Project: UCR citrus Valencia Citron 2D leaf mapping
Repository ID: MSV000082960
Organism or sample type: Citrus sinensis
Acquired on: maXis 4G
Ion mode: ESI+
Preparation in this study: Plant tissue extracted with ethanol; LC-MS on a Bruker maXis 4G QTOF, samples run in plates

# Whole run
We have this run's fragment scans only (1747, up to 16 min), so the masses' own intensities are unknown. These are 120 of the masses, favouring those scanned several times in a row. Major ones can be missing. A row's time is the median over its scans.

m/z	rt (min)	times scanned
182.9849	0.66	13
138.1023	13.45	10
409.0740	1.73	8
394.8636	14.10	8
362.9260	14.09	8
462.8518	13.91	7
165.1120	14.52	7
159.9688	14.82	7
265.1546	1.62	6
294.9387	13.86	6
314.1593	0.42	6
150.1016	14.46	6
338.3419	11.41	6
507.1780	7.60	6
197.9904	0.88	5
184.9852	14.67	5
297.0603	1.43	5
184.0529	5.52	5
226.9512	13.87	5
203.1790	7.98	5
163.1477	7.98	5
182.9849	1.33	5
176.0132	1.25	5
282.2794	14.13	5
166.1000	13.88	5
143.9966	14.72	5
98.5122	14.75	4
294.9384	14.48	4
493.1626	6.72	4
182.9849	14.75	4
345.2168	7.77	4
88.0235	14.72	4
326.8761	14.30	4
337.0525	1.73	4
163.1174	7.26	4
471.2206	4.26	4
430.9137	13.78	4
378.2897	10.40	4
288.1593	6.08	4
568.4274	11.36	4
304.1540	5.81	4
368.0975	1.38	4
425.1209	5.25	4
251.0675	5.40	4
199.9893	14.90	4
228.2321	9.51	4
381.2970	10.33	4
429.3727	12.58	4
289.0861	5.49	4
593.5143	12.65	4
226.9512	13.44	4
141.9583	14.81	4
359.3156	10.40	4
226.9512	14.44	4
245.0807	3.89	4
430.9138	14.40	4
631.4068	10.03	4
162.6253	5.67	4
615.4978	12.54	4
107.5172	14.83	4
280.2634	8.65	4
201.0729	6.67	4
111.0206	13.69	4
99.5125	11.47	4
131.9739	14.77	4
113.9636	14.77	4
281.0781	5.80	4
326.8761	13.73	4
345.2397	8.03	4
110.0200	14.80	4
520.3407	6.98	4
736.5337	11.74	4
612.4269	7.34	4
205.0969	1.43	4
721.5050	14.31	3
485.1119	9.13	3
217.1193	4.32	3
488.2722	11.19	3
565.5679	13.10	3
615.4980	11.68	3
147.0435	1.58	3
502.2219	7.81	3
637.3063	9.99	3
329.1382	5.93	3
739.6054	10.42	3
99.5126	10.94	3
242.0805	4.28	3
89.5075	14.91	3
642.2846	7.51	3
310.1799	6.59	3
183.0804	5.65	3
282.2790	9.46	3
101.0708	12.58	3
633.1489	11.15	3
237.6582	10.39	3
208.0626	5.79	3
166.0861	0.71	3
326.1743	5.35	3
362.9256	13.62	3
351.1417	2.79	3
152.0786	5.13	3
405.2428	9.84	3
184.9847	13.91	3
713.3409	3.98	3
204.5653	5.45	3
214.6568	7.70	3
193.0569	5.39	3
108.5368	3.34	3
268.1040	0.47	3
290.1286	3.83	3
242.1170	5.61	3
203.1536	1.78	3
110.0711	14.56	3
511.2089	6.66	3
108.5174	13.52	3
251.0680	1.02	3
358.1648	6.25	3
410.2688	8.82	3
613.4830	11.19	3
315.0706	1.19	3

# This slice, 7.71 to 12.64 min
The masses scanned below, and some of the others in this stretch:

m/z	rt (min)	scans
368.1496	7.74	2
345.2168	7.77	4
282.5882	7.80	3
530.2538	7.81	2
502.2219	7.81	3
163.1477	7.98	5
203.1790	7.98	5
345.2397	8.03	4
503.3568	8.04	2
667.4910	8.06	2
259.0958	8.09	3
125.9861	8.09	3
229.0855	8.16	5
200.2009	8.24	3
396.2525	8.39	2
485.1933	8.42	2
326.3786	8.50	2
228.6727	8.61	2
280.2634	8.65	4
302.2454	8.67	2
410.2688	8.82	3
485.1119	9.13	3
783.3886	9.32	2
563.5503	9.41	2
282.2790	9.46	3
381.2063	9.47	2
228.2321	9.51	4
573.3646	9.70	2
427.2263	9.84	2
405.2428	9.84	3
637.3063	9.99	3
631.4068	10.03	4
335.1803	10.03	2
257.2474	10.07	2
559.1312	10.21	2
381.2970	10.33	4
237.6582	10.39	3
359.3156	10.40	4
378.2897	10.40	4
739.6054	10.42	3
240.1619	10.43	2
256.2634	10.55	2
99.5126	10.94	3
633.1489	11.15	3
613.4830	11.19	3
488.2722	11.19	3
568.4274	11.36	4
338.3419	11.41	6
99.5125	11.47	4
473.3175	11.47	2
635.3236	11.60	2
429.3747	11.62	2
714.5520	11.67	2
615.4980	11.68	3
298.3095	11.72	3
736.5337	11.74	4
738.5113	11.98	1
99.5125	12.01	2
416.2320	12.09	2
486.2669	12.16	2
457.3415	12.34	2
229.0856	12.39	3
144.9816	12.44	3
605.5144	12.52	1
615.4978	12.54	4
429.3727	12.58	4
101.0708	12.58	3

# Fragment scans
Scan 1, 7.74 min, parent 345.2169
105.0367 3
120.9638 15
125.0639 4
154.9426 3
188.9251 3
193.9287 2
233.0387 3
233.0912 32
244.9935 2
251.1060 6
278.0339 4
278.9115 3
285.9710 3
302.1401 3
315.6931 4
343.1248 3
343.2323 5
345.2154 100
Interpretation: The ion is C16H35NaO4P+. This scan alone may not settle the call.

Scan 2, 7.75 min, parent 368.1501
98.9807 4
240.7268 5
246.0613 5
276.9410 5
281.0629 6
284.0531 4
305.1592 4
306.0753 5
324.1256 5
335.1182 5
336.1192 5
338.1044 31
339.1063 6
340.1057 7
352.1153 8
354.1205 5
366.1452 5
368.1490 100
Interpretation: Ion formula probably C21H22NO5+. This scan alone may not settle the call.

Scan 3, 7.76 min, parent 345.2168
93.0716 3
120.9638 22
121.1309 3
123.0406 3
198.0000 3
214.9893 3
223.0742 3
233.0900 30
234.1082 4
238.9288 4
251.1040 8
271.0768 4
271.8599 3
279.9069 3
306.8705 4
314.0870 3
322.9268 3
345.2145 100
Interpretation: Tentatively Bis(2-ethylhexyl) phosphate, CCCCC(CC)COP(=O)(O)OCC(CC)CCCC (C16H35O4P, [M+Na]+).

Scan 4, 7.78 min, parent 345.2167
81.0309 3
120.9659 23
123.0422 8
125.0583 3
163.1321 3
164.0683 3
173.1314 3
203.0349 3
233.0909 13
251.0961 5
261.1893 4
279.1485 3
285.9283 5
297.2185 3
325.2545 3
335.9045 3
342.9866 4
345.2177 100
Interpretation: Ion formula probably C16H35NaO4P+.

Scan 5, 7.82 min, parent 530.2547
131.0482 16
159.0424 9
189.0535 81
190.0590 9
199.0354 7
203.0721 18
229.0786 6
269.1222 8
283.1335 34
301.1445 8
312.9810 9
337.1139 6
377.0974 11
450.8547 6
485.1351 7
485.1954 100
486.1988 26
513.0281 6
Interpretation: Precursor loses C2H7N to 485.1954.

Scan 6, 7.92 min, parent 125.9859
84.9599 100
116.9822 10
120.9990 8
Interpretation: Reads as calcium adduct ion (CaC3H4NO2+). This scan alone may not settle the call.

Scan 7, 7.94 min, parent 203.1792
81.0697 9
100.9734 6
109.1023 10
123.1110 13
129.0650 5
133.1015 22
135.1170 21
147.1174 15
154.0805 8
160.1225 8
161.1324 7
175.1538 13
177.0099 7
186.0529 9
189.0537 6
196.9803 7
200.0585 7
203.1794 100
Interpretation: The ion is C15H23+.

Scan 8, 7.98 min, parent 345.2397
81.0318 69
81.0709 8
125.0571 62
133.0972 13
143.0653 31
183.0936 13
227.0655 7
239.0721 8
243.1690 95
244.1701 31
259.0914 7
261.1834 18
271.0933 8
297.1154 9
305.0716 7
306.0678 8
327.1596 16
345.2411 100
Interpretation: The ion is C20H34NaO3+. This scan alone may not settle the call.

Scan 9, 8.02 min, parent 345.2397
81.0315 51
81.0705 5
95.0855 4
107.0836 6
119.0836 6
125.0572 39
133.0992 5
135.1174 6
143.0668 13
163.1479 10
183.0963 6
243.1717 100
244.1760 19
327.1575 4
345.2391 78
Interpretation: Likely formula C20H34O3 ([M+Na]+, ion C20H34NaO3+).
Possible structures for C20H34O3 [M+Na]+ (probability): CC(C)CC(=O)OC1CC2(C)OC(C)(C)C1CC1C(C)CCC12: 11%; CC1=CCC2(C)CCC(O)(C(C)C)C2C(OC(=O)CC(C)C)C1: 5%; CCC(C)C(=O)OC(C)(C)C12CC3CC(C1)C(C(C)(C)O)(C3)C2: 4%; other: 80%
Fragment ions: 81.0315 C3H6NaO+; 81.0705 C6H9+; 95.0855 C7H11+; 125.0572 C5H10NaO2+; 135.1174 C10H15+; 143.0668 C5H12NaO3+; 163.1479 C12H19+ loss of C8H15NaO3; 243.1717 C15H24NaO+ loss of C5H10O2; 345.2391 C20H34NaO3+ precursor

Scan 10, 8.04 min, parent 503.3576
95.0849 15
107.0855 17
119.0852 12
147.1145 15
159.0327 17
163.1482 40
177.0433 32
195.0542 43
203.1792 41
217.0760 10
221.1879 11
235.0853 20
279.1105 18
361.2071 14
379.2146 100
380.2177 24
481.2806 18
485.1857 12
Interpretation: Low-mass fragments fit 163.1482 C12H19+, 107.0855 C8H11+.

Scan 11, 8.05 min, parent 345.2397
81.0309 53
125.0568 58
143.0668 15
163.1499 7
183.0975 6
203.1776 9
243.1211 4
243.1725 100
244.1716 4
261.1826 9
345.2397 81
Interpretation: Likely formula C20H34O3 ([M+Na]+, ion C20H34NaO3+).
Possible structures for C20H34O3 [M+Na]+ (probability): CC(C)CC(=O)OC1CC2(C)OC(C)(C)C1CC1C(C)CCC12: 11%; CC1=CCC2(C)CCC(O)(C(C)C)C2C(OC(=O)CC(C)C)C1: 5%; CCC(C)C(=O)OC(C)(C)C12CC3CC(C1)C(C(C)(C)O)(C3)C2: 4%; other: 80%
Fragment ions: 81.0309 C3H6NaO+; 125.0568 C5H10NaO2+; 143.0668 C5H12NaO3+; 183.0975 C8H16NaO3+ loss of C12H18; 345.2397 C20H34NaO3+ precursor

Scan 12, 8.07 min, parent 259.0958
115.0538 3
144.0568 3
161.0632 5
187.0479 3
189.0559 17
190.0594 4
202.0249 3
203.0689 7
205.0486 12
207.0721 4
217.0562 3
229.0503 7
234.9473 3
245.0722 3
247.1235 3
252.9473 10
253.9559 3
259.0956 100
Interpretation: Ion formula probably C15H15O4+.

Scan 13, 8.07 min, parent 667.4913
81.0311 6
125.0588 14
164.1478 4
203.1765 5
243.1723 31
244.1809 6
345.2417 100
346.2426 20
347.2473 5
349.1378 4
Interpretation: Appears at about the same time as scan 9, and together they fit one molecule, C20H34O3, as [M+Na]+ there and [2M+Na]+ here. So this ion is probably C40H68NaO6+.
Fragment ions: 81.0311 C3H6NaO+; 125.0588 C7H9O2+

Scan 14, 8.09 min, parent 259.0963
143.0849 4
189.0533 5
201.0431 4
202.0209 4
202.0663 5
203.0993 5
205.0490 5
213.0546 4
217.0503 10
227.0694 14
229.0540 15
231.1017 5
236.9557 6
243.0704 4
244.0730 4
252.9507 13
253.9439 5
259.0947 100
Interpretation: Ion formula probably C15H15O4+.

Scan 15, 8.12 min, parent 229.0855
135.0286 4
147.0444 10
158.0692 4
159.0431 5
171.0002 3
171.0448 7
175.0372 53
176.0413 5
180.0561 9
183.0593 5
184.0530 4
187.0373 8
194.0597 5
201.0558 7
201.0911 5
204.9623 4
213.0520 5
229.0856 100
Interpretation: Likely formula C14H12O3 ([M+H]+, ion C14H13O3+).

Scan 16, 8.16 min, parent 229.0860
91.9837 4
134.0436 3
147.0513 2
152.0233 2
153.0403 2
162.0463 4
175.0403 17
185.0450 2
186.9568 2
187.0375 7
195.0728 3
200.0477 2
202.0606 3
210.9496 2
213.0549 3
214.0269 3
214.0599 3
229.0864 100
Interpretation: Ion formula probably C14H13O3+.
Possible structures for C14H14O4 [M+H-H2O]+ (probability): Marmesin, CC(C)(O)C1Cc2cc3ccc(=O)oc3cc2O1: 7%; CC1(C)Oc2ccc3ccc(=O)oc3c2CC1O: 4%; Aegelinol, CC1(C)Oc2cc3oc(=O)ccc3cc2CC1O: 3%; other: 86%
Fragment ions: 175.0403 C10H7O3+ loss of C4H6; 187.0375 C11H7O3+ loss of C3H6; 213.0549 C13H9O3+ loss of CH4; 229.0864 C14H13O3+ precursor

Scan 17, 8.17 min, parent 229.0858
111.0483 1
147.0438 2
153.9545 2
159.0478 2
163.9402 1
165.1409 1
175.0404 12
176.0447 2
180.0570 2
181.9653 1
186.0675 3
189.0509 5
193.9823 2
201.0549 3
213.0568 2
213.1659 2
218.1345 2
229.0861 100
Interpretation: The ion is C14H13O3+.

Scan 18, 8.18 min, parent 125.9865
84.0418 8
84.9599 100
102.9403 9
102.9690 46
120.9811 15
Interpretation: Reads as calcium adduct ion (CaC3H4NO2+).

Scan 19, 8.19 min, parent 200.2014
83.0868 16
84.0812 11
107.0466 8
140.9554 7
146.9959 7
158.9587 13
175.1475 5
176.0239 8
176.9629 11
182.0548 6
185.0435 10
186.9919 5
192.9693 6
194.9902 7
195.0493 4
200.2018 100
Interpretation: Ion formula probably C12H26NO+. This scan alone may not settle the call.

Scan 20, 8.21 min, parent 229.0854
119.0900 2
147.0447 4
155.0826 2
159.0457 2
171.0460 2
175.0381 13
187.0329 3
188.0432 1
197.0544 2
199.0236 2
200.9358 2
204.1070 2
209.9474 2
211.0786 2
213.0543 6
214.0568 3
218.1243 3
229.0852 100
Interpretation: The ion is C14H13O3+.

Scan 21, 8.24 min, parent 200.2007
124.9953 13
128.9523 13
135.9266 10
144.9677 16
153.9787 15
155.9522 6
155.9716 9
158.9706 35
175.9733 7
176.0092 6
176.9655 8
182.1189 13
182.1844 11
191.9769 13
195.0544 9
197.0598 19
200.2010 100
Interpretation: The ion is C12H26NO+. This scan alone may not settle the call.

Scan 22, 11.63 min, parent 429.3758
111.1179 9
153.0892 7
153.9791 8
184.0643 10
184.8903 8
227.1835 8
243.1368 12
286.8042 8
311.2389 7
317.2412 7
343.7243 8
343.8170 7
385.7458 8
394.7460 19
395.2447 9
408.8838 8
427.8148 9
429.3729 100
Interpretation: Ion formula probably C29H49O2+. This scan alone may not settle the call.

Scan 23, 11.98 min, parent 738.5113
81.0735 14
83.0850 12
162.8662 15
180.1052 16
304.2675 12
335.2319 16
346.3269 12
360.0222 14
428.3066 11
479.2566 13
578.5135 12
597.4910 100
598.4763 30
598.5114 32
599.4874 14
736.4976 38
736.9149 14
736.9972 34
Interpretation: A weak lead: PE 36:5, C41H72NO8P, [M+H]+.

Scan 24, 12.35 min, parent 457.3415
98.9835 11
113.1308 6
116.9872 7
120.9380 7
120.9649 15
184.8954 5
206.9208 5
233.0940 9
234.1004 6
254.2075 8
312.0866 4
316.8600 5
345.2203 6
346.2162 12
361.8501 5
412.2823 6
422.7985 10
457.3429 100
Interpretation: Ion formula probably C24H51NaO4P+.

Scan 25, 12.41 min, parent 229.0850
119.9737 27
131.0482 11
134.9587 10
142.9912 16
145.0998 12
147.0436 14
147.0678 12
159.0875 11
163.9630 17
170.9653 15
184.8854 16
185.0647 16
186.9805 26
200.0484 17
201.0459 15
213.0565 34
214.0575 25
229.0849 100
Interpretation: Ion formula probably C14H13O3+. Much of the strong signal is not assigned to this ion.

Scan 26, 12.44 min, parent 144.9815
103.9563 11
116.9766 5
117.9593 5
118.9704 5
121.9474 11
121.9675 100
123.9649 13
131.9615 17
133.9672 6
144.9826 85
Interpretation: Likely inorganic or metal-containing ion.

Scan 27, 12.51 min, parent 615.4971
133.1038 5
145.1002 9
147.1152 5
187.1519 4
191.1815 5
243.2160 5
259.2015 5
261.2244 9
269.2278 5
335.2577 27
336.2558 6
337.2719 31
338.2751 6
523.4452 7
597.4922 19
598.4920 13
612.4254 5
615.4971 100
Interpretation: Likely formula C39H66O5 ([M+H]+, ion C39H67O5+). This scan alone may not settle the call.
Fragment ions: 145.1002 C11H13+; 147.1152 C11H15+; 269.2278 C20H29+; 335.2577 C21H35O3+; 337.2719 C21H37O3+; 597.4922 C39H65O4+ loss of H2O; 615.4971 C39H67O5+ precursor

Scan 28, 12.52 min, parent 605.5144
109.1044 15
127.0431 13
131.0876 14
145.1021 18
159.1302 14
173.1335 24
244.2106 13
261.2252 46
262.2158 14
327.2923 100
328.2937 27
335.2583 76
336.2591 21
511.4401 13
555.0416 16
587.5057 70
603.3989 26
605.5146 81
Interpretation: The ion is C38H69O5+.

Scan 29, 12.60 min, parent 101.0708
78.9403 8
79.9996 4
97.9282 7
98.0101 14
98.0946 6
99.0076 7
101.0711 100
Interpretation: The ion is C4H9N2O+. This scan alone may not settle the call.

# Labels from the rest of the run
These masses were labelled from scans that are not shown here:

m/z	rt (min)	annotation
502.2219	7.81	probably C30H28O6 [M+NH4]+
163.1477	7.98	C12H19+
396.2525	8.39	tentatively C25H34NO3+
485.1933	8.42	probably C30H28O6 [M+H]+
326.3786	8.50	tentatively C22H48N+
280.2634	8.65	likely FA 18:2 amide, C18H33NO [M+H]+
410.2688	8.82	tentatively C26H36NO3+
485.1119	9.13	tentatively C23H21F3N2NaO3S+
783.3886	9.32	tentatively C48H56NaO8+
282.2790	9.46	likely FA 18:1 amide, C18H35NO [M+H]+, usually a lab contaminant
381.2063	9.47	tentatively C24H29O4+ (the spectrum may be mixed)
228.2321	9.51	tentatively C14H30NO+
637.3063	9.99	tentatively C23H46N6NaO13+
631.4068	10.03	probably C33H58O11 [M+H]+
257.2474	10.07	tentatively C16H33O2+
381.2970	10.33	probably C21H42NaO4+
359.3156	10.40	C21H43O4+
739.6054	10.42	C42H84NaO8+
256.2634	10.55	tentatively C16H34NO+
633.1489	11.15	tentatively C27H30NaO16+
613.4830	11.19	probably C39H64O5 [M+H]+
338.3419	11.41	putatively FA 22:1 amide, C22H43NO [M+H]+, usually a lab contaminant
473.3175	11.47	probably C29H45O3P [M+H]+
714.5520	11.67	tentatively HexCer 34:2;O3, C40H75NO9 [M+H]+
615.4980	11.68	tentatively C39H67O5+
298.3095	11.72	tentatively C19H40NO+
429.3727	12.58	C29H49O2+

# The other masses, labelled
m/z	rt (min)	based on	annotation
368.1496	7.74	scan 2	tentatively C21H22NO5+
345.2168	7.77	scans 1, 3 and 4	tentatively Bis(2-ethylhexyl) phosphate, C16H35O4P [M+Na]+, usually a lab contaminant
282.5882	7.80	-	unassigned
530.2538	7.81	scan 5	unassigned
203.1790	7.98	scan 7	probably C15H23+
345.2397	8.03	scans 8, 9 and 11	probably C20H34O3 [M+Na]+
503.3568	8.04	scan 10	unassigned
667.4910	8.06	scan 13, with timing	probably [2M+Na]+ of the molecule that gives 345.2397 (C20H34O3)
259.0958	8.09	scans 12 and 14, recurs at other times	tentatively C15H15O4+ (perhaps background, or a peak's tail)
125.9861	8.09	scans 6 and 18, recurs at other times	probably a calcium adduct ion (perhaps background, or a peak's tail)
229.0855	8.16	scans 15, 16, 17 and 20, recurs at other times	probably C14H12O3 [M+H]+ (perhaps background, or a peak's tail)
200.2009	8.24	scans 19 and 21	tentatively C12H26NO+
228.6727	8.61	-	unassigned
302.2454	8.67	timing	probably [M+Na]+ of the molecule that gives 280.2634 (likely FA 18:2 amide)
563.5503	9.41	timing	probably [2M+H]+ of the molecule that gives 282.2790 (likely FA 18:1 amide), usually a lab contaminant
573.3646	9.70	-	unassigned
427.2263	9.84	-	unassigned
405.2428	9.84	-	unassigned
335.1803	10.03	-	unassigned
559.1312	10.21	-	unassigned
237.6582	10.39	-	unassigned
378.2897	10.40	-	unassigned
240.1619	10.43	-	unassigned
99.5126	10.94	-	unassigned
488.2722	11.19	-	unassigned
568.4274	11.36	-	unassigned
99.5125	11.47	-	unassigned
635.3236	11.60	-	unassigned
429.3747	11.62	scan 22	tentatively C29H49O2+
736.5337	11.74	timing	probably [M+Na]+ of the molecule that gives 714.5520 (tentatively HexCer 34:2;O3)
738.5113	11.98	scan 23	tentatively PE 36:5, C41H72NO8P [M+H]+
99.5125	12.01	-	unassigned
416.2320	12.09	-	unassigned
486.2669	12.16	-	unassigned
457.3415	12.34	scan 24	tentatively C24H51NaO4P+
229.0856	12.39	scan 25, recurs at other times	tentatively C14H13O3+ (the spectrum may be mixed) (perhaps background, or a peak's tail)
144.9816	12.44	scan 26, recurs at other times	probably an inorganic or metal-containing ion (perhaps background, or a peak's tail)
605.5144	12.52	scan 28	probably C38H69O5+
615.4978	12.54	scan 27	probably C39H66O5 [M+H]+
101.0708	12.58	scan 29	probably C4H9N2O+

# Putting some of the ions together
- At 8.03 min, 2 masses probably come from one molecule, C20H34O3: 345.2397 [M+Na]+ and 667.4910 [2M+Na]+.
- At 8.65 min, 2 masses probably come from one molecule, likely FA 18:2 amide (C18H33NO): 280.2634 [M+H]+ and 302.2454 [M+Na]+.
- At 9.46 min, 2 masses probably come from one molecule, likely FA 18:1 amide (C18H35NO), usually a lab contaminant: 282.2790 [M+H]+ and 563.5503 [2M+H]+.
- At 11.67 min, 2 masses probably come from one molecule, tentatively HexCer 34:2;O3 (C40H75NO9): 714.5520 [M+H]+ and 736.5337 [M+Na]+.